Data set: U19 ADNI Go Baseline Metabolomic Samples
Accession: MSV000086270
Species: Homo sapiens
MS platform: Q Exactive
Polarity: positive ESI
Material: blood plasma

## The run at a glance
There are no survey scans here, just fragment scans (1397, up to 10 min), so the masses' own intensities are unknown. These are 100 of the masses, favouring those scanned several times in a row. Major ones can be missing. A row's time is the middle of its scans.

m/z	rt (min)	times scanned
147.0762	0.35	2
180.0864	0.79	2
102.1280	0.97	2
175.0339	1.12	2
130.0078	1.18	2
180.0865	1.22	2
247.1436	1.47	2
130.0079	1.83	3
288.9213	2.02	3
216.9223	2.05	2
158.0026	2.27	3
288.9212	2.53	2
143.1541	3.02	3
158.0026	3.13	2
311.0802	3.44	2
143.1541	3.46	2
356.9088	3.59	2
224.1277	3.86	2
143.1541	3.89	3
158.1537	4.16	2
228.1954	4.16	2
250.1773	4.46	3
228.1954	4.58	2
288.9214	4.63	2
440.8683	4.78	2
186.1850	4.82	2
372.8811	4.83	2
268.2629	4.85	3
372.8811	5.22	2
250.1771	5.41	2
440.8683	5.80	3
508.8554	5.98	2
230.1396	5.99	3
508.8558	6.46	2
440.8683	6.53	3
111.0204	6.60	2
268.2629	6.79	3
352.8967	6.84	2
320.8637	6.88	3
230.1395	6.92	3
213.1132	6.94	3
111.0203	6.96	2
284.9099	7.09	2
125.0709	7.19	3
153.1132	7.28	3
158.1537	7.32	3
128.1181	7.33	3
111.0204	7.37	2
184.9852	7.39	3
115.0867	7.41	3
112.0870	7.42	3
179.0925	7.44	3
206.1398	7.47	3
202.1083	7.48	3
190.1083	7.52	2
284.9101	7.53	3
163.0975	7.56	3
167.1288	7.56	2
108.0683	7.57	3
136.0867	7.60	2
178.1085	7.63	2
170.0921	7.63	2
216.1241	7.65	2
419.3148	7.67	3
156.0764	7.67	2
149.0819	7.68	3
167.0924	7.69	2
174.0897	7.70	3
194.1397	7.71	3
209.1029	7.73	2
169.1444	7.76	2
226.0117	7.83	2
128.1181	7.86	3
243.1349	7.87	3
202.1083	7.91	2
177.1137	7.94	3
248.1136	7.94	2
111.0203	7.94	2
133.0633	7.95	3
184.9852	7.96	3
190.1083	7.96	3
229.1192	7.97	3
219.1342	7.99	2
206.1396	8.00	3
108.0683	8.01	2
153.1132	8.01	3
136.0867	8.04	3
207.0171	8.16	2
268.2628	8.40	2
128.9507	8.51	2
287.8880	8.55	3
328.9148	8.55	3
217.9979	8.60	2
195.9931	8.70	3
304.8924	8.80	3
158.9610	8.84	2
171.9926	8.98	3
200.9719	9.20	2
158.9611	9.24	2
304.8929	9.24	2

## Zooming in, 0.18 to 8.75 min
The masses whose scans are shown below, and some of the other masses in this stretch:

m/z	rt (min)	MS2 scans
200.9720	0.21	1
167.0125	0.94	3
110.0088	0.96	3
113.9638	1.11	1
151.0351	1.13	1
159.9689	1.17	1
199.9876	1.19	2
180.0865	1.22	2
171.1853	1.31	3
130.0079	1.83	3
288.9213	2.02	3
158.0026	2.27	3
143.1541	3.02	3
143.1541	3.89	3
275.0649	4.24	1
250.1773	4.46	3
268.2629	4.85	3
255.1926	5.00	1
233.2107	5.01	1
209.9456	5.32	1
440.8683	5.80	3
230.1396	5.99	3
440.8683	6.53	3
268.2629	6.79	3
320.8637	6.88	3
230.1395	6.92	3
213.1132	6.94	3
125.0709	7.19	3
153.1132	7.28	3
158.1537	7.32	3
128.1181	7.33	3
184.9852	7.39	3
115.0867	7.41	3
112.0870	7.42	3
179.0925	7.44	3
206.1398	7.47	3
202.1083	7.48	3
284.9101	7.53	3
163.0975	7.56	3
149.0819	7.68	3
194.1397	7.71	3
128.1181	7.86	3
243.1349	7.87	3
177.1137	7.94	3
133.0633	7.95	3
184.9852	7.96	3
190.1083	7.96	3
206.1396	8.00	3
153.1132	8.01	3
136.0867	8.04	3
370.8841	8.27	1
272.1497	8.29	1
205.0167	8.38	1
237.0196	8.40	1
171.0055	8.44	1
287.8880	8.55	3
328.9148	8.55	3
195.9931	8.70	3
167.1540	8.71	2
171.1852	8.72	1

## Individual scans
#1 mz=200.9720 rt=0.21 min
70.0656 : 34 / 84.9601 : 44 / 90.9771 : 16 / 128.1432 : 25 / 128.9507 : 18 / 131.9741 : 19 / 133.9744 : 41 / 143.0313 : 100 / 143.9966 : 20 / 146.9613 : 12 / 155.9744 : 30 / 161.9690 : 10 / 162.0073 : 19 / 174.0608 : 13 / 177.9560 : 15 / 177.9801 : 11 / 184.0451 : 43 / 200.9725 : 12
Likely inorganic or metal-containing ion.

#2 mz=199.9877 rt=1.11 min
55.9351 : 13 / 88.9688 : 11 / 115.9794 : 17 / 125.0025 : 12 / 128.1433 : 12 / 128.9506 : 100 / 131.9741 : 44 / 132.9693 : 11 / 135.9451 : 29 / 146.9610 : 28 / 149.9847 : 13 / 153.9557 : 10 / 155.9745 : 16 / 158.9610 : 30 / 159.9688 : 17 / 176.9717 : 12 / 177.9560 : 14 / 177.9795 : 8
Likely inorganic or metal-containing ion.

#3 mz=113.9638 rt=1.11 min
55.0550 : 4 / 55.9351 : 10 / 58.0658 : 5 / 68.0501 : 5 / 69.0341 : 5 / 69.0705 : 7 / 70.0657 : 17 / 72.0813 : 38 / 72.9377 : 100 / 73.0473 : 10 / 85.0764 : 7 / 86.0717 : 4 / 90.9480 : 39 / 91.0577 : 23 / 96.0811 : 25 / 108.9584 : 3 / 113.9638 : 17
Likely iron adduct ion: FeC2H4NO+. A better scan would help confirm this.

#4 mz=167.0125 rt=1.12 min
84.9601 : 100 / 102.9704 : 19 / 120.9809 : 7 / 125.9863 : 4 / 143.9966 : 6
Likely inorganic or metal-containing ion.

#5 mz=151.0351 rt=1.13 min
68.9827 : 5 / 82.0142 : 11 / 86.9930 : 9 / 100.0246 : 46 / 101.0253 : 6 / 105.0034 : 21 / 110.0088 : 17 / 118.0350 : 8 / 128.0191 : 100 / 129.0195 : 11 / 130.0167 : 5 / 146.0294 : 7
Likely magnesium adduct ion: MgC5H7N2O2+.

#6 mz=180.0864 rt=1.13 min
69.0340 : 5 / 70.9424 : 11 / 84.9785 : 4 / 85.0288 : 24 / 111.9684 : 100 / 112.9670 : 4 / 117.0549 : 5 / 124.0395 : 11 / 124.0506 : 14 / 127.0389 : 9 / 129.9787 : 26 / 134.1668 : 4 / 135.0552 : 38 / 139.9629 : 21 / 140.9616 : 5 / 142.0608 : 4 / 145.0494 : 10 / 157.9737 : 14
Likely formula C6H10O5 ([M+NH4]+, ion C6H14NO5+). Much of the strong signal is not assigned to this ion.

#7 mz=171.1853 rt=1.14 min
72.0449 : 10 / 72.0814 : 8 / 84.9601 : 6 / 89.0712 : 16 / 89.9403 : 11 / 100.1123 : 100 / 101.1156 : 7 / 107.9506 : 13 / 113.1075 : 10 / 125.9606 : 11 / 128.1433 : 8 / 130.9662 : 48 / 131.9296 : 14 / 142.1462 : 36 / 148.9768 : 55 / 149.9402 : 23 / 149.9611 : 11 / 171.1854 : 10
Likely formula C10H22N2 ([M+H]+, ion C10H23N2+). Much of the strong signal is not assigned to this ion.

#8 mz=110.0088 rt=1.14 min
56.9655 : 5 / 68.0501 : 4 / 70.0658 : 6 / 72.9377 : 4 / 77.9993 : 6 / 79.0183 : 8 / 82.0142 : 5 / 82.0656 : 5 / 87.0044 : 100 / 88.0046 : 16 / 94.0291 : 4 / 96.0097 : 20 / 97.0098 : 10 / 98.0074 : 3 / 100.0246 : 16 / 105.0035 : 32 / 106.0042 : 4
Likely magnesium adduct ion: MgC3H4NO2+.

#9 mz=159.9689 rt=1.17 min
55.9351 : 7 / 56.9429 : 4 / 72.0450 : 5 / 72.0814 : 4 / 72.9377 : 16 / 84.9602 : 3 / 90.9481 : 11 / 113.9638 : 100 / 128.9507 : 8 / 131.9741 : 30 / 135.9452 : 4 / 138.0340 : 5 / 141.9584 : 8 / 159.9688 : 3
Likely inorganic or metal-containing ion.

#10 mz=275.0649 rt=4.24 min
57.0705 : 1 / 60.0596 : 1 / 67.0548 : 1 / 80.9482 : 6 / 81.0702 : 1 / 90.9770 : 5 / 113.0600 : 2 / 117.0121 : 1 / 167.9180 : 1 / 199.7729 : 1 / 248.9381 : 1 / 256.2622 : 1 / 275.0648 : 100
Low-mass fragments fit 113.0600 C6H9O2+, 81.0702 C6H9+.

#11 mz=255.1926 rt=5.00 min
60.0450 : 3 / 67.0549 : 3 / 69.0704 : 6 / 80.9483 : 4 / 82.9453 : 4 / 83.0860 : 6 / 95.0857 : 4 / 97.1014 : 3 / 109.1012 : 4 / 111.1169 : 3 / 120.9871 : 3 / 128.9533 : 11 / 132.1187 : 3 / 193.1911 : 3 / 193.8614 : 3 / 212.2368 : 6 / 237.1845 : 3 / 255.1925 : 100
The ion is C13H28NaO3+. Another ion of the same compound would help confirm this.

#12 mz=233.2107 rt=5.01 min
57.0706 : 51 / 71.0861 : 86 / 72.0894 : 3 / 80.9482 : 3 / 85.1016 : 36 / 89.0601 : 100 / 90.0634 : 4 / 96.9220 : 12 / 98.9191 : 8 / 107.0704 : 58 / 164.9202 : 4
[M+H]+ of C13H28O3; best candidate, uncertain: 2-(2-nonoxyethoxy)ethanol, CCCCCCCCCOCCOCCO.
Ranked candidates for C13H28O3 [M+H]+:
0.58 2-(2-nonoxyethoxy)ethanol, CCCCCCCCCOCCOCCO
0.04 2-[2-(7-methyloctoxy)ethoxy]ethanol, CC(C)CCCCCCOCCOCCO
0.38 not listed
Assigned peaks:
m/z 107.0704 C4H11O3+
m/z 85.1016 C6H13+
m/z 71.0861 C5H11+
m/z 57.0706 C4H9+

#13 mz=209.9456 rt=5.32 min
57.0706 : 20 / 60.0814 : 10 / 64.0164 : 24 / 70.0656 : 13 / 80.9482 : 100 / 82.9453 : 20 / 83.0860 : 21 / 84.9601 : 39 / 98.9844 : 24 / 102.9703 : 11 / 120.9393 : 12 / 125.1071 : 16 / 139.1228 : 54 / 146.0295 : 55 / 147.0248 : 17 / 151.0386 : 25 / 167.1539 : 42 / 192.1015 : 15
No confident match or formula.

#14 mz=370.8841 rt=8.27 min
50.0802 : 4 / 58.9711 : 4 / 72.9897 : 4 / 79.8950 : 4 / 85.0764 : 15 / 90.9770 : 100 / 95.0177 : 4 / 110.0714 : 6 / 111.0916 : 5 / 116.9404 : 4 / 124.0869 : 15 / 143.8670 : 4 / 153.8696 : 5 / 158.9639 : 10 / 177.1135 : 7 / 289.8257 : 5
Likely inorganic or metal-containing ion. A better scan would help confirm this.

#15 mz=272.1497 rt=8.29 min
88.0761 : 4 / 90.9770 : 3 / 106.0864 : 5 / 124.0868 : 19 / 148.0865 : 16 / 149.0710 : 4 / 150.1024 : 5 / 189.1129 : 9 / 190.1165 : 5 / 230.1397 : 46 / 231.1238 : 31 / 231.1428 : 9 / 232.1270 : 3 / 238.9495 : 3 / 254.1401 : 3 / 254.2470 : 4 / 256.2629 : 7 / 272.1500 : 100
Tentative composition C14H18N5O+. Another ion of the same compound would help confirm this.
Assigned peaks:
m/z 272.1500 C14H18N5O+ (precursor)
m/z 254.1401 C14H16N5+
m/z 231.1238 C12H15N4O+
m/z 230.1397 C12H16N5+
m/z 189.1129 C10H13N4+
m/z 150.1024 C8H12N3+
m/z 149.0710 C8H9N2O+
m/z 148.0865 C8H10N3+
m/z 124.0868 C6H10N3+
m/z 88.0761 C4H10NO+

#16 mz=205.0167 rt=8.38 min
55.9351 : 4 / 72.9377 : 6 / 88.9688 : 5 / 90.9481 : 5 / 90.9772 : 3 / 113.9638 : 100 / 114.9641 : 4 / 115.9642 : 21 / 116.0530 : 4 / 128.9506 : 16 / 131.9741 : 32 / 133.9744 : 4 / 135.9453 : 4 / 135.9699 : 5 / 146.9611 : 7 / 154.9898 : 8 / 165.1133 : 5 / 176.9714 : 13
Likely inorganic or metal-containing ion.

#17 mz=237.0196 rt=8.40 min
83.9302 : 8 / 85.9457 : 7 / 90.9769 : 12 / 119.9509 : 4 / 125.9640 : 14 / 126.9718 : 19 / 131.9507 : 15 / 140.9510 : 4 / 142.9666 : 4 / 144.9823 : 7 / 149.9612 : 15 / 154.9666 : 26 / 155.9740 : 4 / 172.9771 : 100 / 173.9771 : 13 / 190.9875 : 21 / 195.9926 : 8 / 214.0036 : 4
Likely inorganic or metal-containing ion.

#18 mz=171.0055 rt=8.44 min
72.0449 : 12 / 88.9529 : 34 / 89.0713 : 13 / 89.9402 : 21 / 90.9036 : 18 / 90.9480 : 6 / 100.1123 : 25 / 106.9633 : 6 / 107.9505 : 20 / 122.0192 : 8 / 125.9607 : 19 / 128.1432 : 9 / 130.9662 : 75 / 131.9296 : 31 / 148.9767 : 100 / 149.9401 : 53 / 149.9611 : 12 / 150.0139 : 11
Likely inorganic or metal-containing ion.

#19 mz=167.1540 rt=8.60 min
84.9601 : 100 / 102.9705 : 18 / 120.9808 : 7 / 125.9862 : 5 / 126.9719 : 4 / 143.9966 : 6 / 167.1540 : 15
Tentative composition C10H19N2+. This spectrum alone may not be enough to confirm it. Much of the strong signal is not assigned to this ion.

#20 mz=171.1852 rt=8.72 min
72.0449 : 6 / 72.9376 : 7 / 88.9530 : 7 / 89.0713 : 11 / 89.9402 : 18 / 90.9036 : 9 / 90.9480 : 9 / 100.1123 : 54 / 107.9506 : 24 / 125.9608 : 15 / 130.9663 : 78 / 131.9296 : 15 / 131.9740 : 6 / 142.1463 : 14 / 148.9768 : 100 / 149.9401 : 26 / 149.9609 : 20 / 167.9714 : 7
Tentative composition C10H23N2+. A better scan would help confirm this. Much of the strong signal is not assigned to this ion.

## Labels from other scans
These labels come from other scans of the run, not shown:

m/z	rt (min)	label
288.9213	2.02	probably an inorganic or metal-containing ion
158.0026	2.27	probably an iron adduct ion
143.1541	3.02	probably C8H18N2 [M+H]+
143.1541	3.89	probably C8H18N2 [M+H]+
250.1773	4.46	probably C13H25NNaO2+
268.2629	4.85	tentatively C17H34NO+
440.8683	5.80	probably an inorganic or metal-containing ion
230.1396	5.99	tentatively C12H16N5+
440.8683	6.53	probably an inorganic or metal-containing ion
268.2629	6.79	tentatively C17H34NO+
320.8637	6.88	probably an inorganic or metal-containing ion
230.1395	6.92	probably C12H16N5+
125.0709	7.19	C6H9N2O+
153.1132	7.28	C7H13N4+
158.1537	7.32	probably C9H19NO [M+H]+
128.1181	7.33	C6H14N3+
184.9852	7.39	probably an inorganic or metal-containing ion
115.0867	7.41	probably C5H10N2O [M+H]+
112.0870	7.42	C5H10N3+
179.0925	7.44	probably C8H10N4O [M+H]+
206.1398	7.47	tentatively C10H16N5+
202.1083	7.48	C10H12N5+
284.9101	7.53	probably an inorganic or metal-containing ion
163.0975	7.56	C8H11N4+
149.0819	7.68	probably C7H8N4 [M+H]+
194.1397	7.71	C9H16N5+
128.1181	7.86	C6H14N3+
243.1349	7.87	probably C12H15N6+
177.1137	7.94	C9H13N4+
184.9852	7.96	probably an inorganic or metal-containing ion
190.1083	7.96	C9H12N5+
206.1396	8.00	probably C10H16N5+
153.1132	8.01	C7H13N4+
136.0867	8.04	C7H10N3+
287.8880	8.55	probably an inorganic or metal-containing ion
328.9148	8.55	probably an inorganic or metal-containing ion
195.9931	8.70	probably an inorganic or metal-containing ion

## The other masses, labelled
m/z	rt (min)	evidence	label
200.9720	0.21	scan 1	probably an inorganic or metal-containing ion
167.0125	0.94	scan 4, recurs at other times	probably an inorganic or metal-containing ion (perhaps background, or a peak's tail)
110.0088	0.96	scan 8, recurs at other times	probably a magnesium adduct ion (perhaps background, or a peak's tail)
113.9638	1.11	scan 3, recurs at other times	probably an iron adduct ion (perhaps background, or a peak's tail)
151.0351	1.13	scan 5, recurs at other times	probably a magnesium adduct ion (perhaps background, or a peak's tail)
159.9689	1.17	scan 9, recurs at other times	probably an inorganic or metal-containing ion (perhaps background, or a peak's tail)
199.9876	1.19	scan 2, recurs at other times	probably an inorganic or metal-containing ion (perhaps background, or a peak's tail)
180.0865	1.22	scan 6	probably C6H10O5 [M+NH4]+ (the spectrum may be mixed)
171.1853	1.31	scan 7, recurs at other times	probably C10H22N2 [M+H]+ (the spectrum may be mixed) (perhaps background, or a peak's tail)
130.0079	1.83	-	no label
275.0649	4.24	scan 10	no label
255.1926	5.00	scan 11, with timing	probably [M+Na]+ of the molecule that gives 233.2107 (tentatively 2-(2-nonoxyethoxy)ethanol), usually a lab contaminant
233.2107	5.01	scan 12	tentatively 2-(2-nonoxyethoxy)ethanol, C13H28O3 [M+H]+, usually a lab contaminant
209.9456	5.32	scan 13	no label
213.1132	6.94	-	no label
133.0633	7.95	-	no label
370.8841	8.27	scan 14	probably an inorganic or metal-containing ion
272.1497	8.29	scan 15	tentatively C14H18N5O+
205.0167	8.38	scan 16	probably an inorganic or metal-containing ion
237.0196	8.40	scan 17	probably an inorganic or metal-containing ion
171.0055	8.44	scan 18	probably an inorganic or metal-containing ion
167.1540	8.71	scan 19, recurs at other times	tentatively C10H19N2+ (the spectrum may be mixed) (perhaps background, or a peak's tail)
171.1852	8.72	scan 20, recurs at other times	tentatively C10H23N2+ (the spectrum may be mixed) (perhaps background, or a peak's tail)

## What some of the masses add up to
- At 5.01 min, 2 masses probably come from one molecule, tentatively 2-(2-nonoxyethoxy)ethanol (C13H28O3), usually a lab contaminant: 233.2107 [M+H]+ and 255.1926 [M+Na]+.